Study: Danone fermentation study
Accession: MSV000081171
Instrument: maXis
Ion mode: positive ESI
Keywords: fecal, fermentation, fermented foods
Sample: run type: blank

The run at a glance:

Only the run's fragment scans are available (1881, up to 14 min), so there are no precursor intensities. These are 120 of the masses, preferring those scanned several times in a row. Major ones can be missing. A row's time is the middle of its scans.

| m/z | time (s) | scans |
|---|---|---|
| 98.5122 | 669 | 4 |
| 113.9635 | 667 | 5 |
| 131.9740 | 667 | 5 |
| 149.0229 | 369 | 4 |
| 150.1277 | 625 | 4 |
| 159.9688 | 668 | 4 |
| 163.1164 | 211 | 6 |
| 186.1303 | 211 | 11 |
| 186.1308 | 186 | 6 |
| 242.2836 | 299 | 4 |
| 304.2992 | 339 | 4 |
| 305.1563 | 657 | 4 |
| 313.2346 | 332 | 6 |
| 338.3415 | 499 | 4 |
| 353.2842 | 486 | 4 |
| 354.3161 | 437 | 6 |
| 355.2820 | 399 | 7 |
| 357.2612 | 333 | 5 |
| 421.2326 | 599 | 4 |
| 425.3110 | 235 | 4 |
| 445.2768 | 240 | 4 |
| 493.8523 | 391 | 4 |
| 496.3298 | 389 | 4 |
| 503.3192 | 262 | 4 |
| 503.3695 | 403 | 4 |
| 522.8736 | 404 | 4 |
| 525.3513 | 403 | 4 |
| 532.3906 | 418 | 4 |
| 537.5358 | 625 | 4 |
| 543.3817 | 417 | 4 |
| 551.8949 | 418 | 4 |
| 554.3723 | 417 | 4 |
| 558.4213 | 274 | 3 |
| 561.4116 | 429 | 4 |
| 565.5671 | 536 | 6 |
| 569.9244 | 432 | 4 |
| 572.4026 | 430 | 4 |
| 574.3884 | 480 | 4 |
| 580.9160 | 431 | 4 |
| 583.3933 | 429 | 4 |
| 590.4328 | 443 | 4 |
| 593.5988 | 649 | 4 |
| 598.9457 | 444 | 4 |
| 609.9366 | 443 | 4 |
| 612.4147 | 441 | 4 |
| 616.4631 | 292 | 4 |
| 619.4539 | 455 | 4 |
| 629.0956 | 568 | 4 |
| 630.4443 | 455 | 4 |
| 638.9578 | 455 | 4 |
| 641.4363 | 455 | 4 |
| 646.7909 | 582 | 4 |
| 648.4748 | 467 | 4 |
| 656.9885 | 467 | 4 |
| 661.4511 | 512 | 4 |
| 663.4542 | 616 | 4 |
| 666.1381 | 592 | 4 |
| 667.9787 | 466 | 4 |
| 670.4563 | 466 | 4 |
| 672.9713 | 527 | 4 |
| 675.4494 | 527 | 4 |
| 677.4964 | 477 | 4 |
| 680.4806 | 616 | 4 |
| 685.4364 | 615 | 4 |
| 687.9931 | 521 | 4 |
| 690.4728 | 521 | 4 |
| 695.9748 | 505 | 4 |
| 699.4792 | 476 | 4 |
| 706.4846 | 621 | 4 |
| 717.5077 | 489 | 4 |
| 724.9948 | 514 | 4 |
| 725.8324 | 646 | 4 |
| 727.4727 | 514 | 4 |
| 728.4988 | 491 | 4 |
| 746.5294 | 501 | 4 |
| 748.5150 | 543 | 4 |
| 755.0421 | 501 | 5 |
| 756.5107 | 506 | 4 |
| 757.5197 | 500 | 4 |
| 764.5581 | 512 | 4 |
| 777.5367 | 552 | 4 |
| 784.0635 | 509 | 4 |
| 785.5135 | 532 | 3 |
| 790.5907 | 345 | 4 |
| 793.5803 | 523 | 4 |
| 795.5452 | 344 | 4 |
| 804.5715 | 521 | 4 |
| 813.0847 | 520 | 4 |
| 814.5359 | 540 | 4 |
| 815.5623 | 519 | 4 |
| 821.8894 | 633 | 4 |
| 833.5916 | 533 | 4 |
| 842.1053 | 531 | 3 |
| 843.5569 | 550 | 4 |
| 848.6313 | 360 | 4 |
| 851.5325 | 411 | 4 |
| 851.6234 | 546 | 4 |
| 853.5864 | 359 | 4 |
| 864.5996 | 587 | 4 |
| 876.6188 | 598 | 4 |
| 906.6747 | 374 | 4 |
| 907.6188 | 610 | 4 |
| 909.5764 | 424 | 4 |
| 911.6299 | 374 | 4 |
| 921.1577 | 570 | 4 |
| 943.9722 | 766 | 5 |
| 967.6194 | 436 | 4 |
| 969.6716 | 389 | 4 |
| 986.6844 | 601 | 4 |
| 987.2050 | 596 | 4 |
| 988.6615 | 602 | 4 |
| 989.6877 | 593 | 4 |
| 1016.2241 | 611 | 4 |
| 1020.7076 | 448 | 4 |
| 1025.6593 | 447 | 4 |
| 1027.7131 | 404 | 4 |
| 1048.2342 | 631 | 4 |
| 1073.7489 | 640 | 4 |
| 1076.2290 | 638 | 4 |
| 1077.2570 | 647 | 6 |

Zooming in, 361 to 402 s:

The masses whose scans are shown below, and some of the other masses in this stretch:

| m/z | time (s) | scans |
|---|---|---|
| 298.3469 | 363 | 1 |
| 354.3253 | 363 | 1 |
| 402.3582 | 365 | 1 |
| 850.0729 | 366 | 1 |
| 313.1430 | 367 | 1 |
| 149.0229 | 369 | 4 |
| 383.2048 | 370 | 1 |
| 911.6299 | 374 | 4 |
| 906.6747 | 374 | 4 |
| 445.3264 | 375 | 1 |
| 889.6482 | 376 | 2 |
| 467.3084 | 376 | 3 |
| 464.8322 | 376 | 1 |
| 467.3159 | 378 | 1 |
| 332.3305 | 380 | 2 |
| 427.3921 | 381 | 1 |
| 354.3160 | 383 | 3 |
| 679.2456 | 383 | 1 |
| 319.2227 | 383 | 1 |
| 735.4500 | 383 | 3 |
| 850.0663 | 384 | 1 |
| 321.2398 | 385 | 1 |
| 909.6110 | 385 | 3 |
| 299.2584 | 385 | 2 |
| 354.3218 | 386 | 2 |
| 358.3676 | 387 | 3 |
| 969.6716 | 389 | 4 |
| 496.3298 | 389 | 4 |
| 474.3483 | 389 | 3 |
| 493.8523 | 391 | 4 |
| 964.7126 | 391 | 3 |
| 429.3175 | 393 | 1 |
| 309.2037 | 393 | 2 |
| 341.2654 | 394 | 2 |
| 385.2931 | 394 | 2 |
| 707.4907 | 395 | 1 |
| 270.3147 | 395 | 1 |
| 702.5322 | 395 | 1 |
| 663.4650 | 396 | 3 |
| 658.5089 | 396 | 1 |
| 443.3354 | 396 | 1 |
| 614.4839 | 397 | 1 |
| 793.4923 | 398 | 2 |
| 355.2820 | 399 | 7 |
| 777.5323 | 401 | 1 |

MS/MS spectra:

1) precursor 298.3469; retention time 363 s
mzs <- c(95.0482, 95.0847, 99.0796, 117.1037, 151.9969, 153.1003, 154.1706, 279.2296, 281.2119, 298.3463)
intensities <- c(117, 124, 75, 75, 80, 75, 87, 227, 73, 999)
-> Best ion formula, uncertain: C20H44N+.

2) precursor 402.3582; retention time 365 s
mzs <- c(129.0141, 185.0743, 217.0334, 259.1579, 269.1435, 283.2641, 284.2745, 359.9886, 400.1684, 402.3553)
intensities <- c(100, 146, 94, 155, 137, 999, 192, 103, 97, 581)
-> Best ion formula, uncertain: C23H48NO4+. (p = 0.54)

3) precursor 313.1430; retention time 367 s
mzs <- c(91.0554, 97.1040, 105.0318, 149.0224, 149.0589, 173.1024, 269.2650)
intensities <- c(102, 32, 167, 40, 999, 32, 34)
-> Ion C19H21O4+, likely [M+H]+ of C19H20O4; structure open. A better scan would help confirm this. (p = 0.78)

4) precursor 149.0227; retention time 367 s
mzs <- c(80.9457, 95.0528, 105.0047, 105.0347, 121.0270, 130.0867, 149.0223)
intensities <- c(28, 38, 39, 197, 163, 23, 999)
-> Precursor loses CO to 121.0270. Ion formula C8H5O3+; adduct and structure open. A better scan would help confirm this.

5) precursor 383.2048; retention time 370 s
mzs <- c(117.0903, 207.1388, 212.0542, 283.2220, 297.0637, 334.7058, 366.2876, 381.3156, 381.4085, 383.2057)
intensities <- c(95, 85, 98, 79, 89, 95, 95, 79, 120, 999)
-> Best ion formula, uncertain: C18H32NaO7+. A better scan would help confirm this.

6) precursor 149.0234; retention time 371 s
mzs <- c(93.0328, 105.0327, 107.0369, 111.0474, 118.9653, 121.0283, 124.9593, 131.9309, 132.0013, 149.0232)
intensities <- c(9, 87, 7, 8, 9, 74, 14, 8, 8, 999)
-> Ion formula C8H5O3+; adduct and structure open. (p = 1.00)

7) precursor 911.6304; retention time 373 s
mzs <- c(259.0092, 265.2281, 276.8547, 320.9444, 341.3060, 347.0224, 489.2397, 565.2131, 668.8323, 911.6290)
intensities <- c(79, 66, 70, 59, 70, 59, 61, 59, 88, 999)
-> Best ion formula, uncertain: C45H92NaO16+. This ion alone may not settle the call.

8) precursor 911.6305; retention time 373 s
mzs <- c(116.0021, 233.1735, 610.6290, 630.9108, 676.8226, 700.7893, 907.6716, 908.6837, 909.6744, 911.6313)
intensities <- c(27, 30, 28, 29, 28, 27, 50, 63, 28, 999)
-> Best ion formula, uncertain: C45H92NaO16+. This ion alone may not settle the call.

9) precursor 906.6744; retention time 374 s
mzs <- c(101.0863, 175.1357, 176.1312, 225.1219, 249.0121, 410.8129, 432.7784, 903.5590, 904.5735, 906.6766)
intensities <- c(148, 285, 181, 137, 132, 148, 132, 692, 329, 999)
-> Best ion formula, uncertain: C45H96NO16+. This ion alone may not settle the call.

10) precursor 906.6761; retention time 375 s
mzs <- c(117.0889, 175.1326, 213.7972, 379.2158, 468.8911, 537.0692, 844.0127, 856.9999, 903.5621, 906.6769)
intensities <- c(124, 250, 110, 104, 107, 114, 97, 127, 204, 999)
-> Best ion formula, uncertain: C45H96NO16+. This ion alone may not settle the call.

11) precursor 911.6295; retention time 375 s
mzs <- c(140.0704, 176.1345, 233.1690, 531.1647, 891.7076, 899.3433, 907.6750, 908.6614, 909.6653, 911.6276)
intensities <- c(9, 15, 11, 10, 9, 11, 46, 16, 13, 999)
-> Best ion formula, uncertain: C45H92NaO16+. This ion alone may not settle the call.

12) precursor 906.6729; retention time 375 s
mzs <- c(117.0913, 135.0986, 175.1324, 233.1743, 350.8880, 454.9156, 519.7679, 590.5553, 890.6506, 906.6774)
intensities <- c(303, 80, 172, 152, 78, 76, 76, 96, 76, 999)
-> Best ion formula, uncertain: C45H96NO16+. This ion alone may not settle the call.

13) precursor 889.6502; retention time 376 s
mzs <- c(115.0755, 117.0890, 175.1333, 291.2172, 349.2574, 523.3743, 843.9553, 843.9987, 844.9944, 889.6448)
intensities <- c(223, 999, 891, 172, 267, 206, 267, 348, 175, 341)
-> Best ion formula, uncertain: C45H93O16+. A better scan would help confirm this. Some main peaks are unassigned, so the spectrum may be mixed.

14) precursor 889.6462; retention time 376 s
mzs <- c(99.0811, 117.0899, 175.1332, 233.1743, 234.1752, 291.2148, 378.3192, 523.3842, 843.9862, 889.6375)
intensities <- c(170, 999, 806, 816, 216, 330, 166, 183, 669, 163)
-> [M+H]+ of C45H92O16, probably CC(O)COC(C)COC(C)COC(C)COC(C)COC(C)COC(C)COC(C)COC(C)COC(C)COC(C)COC(C)COC(C)COC(C)COC(C)CO. (p = 0.72).
Possible structures for C45H92O16 [M+H]+ (probability): CC(O)COC(C)COC(C)COC(C)COC(C)COC(C)COC(C)COC(C)COC(C)COC(C)COC(C)COC(C)COC(C)COC(C)COC(C)CO (0.72) | none of these (0.28)

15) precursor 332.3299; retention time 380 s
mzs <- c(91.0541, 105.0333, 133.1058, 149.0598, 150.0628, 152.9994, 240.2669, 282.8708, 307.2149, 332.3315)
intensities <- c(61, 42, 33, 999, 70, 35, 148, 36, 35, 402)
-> Best ion formula, uncertain: C23H42N+. A better scan would help confirm this. Some main peaks are unassigned, so the spectrum may be mixed.

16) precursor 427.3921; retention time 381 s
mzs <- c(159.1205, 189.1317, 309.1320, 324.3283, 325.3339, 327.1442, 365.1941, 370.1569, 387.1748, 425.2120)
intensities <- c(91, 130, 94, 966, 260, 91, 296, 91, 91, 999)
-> Ion formula C25H51N2O3+; adduct and structure open. A better scan would help confirm this.

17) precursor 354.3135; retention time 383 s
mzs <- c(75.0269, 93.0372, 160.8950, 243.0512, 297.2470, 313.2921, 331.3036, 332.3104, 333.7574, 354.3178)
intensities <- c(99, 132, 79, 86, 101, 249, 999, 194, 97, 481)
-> Best ion formula, uncertain: C23H41NNa+. This ion alone may not settle the call. Some main peaks are unassigned, so the spectrum may be mixed.

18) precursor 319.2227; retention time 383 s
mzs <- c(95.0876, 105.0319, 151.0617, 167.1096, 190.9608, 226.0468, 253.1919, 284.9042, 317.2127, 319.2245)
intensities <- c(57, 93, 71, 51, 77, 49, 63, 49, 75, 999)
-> Best ion formula, uncertain: C18H32NaO3+. This ion alone may not settle the call.

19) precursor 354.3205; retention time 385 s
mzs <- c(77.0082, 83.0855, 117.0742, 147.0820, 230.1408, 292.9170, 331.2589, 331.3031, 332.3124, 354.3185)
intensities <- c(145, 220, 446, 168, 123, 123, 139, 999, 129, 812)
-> Low-mass fragments fit 83.0855 C6H11+. No formula scored well. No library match.

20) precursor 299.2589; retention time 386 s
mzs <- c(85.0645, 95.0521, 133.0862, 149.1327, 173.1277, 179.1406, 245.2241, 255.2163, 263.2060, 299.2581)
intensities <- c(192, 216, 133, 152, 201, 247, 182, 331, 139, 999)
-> Best ion formula, uncertain: C18H35O3+.

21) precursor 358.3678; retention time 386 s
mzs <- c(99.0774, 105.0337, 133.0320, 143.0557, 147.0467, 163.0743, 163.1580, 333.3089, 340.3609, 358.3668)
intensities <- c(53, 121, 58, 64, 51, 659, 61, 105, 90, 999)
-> Best ion formula, uncertain: C22H48NO2+.

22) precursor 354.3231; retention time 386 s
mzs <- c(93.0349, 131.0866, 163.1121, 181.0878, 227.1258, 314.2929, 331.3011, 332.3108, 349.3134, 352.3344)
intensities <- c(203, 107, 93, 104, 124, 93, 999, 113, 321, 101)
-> No formula scored well. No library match.

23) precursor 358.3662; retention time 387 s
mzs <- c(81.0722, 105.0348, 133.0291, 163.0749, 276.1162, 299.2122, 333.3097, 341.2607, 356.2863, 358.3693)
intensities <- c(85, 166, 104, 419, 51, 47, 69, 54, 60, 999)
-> Best ion formula, uncertain: C22H48NO2+. A better scan would help confirm this.

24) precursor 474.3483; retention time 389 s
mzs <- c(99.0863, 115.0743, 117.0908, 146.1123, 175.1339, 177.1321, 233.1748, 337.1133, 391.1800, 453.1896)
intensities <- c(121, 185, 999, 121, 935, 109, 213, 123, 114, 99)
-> No formula scored well. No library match.

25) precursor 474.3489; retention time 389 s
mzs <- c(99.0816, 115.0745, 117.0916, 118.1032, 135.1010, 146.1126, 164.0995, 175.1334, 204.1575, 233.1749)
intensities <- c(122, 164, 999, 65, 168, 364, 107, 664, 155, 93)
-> Low-mass fragments fit 135.1010 C6H15O3+, 117.0916 C6H13O2+. No formula scored well. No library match.

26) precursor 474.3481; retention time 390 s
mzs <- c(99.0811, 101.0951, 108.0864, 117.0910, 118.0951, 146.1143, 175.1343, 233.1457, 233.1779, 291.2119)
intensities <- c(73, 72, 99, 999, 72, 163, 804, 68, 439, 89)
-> Low-mass fragments fit 117.0910 C6H13O2+, 99.0811 C6H11O+. No formula scored well. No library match.

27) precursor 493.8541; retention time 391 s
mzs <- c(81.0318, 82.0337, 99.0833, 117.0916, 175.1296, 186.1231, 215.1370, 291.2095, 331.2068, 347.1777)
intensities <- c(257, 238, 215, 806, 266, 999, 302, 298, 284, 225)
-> Low-mass fragments fit 117.0916 C6H13O2+. No formula scored well. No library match.

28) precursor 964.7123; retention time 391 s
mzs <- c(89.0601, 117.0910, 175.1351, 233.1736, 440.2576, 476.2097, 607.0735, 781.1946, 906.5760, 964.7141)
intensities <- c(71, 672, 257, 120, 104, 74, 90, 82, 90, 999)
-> Low-mass fragments fit 117.0910 C6H13O2+, 89.0601 C4H9O2+. No formula scored well. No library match.

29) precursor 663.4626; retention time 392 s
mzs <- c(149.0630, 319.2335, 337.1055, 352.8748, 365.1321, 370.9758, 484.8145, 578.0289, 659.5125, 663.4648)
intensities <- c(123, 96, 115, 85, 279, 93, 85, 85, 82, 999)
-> Best ion formula, uncertain: C33H68NaO11+. This ion alone may not settle the call.

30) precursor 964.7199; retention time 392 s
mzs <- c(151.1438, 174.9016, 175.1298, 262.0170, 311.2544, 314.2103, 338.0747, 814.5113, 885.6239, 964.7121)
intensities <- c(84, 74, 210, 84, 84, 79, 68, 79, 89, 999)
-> No formula scored well. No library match.

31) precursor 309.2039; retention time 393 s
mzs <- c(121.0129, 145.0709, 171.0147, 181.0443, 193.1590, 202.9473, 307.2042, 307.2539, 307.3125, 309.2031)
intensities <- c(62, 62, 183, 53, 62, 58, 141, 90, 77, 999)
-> No formula scored well. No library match.

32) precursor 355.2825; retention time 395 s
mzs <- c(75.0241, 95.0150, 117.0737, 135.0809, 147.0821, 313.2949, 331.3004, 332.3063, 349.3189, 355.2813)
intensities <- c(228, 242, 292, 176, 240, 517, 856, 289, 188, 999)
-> Low-mass fragments fit 135.0809 C9H11O+. No formula scored well. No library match.

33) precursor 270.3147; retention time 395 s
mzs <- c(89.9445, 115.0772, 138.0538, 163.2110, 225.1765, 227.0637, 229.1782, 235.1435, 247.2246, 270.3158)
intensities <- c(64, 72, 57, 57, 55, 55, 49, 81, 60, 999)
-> Best ion formula, uncertain: C18H40N+. A better scan would help confirm this.

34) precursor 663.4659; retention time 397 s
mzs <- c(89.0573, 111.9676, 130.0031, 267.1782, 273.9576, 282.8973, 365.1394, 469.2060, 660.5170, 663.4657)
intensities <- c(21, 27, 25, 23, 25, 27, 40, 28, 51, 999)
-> Ion formula C33H68NaO11+; adduct and structure open. This ion alone may not settle the call.

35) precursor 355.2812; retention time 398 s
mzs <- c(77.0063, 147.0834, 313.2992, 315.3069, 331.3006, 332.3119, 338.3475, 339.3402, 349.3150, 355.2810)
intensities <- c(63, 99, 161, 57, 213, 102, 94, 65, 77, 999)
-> Ion formula C19H40NaO4+; adduct and structure open. This ion alone may not settle the call.

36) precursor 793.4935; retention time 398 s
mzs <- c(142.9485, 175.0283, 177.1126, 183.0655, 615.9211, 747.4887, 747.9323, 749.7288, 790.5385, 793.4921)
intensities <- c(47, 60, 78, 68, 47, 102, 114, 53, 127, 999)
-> Precursor loses CH2O2 to 747.4887. No formula scored well. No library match.

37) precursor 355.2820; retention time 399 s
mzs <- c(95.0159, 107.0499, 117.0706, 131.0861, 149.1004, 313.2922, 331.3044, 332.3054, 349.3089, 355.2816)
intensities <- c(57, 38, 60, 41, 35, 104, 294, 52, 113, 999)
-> Low-mass fragments fit 131.0861 C10H11+, 117.0706 C9H9+, 107.0499 C7H7O+. No formula scored well. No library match.

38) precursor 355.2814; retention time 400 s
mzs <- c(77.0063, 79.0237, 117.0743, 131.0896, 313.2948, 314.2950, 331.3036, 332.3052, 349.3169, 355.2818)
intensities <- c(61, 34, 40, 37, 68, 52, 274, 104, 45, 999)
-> Ion formula C19H40NaO4+; adduct and structure open. This ion alone may not settle the call.

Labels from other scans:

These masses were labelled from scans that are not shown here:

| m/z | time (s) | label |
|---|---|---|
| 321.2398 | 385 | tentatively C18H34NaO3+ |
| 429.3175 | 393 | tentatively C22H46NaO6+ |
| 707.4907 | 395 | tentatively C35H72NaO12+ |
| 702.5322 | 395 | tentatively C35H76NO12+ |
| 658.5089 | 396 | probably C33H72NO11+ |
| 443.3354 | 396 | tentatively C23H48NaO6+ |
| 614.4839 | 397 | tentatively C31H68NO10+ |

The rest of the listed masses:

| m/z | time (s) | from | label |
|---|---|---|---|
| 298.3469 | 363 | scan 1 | tentatively C20H44N+ |
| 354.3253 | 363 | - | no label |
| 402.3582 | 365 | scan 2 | tentatively C23H48NO4+ |
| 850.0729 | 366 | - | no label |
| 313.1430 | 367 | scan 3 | probably C19H20O4 [M+H]+ |
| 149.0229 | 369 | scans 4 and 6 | probably C8H5O3+ |
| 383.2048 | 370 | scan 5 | tentatively C18H32NaO7+ |
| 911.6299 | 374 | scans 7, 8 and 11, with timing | probably [M+Na]+ of the molecule that gives 889.6482 (C45H92O16), usually a lab contaminant |
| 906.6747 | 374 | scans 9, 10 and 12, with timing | probably [M+NH4]+ of the molecule that gives 889.6482 (C45H92O16), usually a lab contaminant |
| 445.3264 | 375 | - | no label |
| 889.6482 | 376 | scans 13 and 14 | likely CC(O)COC(C)COC(C)COC(C)COC(C)COC(C)COC(C)COC(C)COC(C)COC(C)COC(C)COC(C)COC(C)COC(C)COC(C)CO, C45H92O16 [M+H]+, usually a lab contaminant |
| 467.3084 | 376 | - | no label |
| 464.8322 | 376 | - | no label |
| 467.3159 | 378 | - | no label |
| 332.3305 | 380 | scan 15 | tentatively C23H42N+ (the spectrum may be mixed) |
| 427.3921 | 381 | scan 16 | probably C25H51N2O3+ |
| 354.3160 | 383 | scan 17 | tentatively C23H41NNa+ (the spectrum may be mixed) |
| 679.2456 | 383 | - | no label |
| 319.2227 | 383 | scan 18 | tentatively C18H32NaO3+ |
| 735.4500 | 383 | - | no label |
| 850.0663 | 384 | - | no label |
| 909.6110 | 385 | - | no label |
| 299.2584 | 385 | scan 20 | tentatively C18H35O3+ |
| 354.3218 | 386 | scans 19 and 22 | no label |
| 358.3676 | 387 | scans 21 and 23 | tentatively C22H48NO2+ |
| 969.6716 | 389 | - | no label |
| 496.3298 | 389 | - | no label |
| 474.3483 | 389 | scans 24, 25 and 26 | no label |
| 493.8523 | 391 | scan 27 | no label |
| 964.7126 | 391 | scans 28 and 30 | no label |
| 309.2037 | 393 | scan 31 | no label |
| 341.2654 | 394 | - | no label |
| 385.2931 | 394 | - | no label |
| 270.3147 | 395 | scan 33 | tentatively C18H40N+ |
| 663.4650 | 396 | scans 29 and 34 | tentatively C33H68NaO11+ |
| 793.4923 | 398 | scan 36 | no label |
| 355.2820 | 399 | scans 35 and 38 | probably C19H40NaO4+ |
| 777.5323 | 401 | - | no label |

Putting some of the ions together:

- At 376 s, 3 masses probably come from one molecule, likely CC(O)COC(C)COC(C)COC(C)COC(C)COC(C)COC(C)COC(C)COC(C)COC(C)COC(C)COC(C)COC(C)COC(C)COC(C)CO (C45H92O16), usually a lab contaminant: 889.6482 [M+H]+, 911.6299 [M+Na]+ and 906.6747 [M+NH4]+.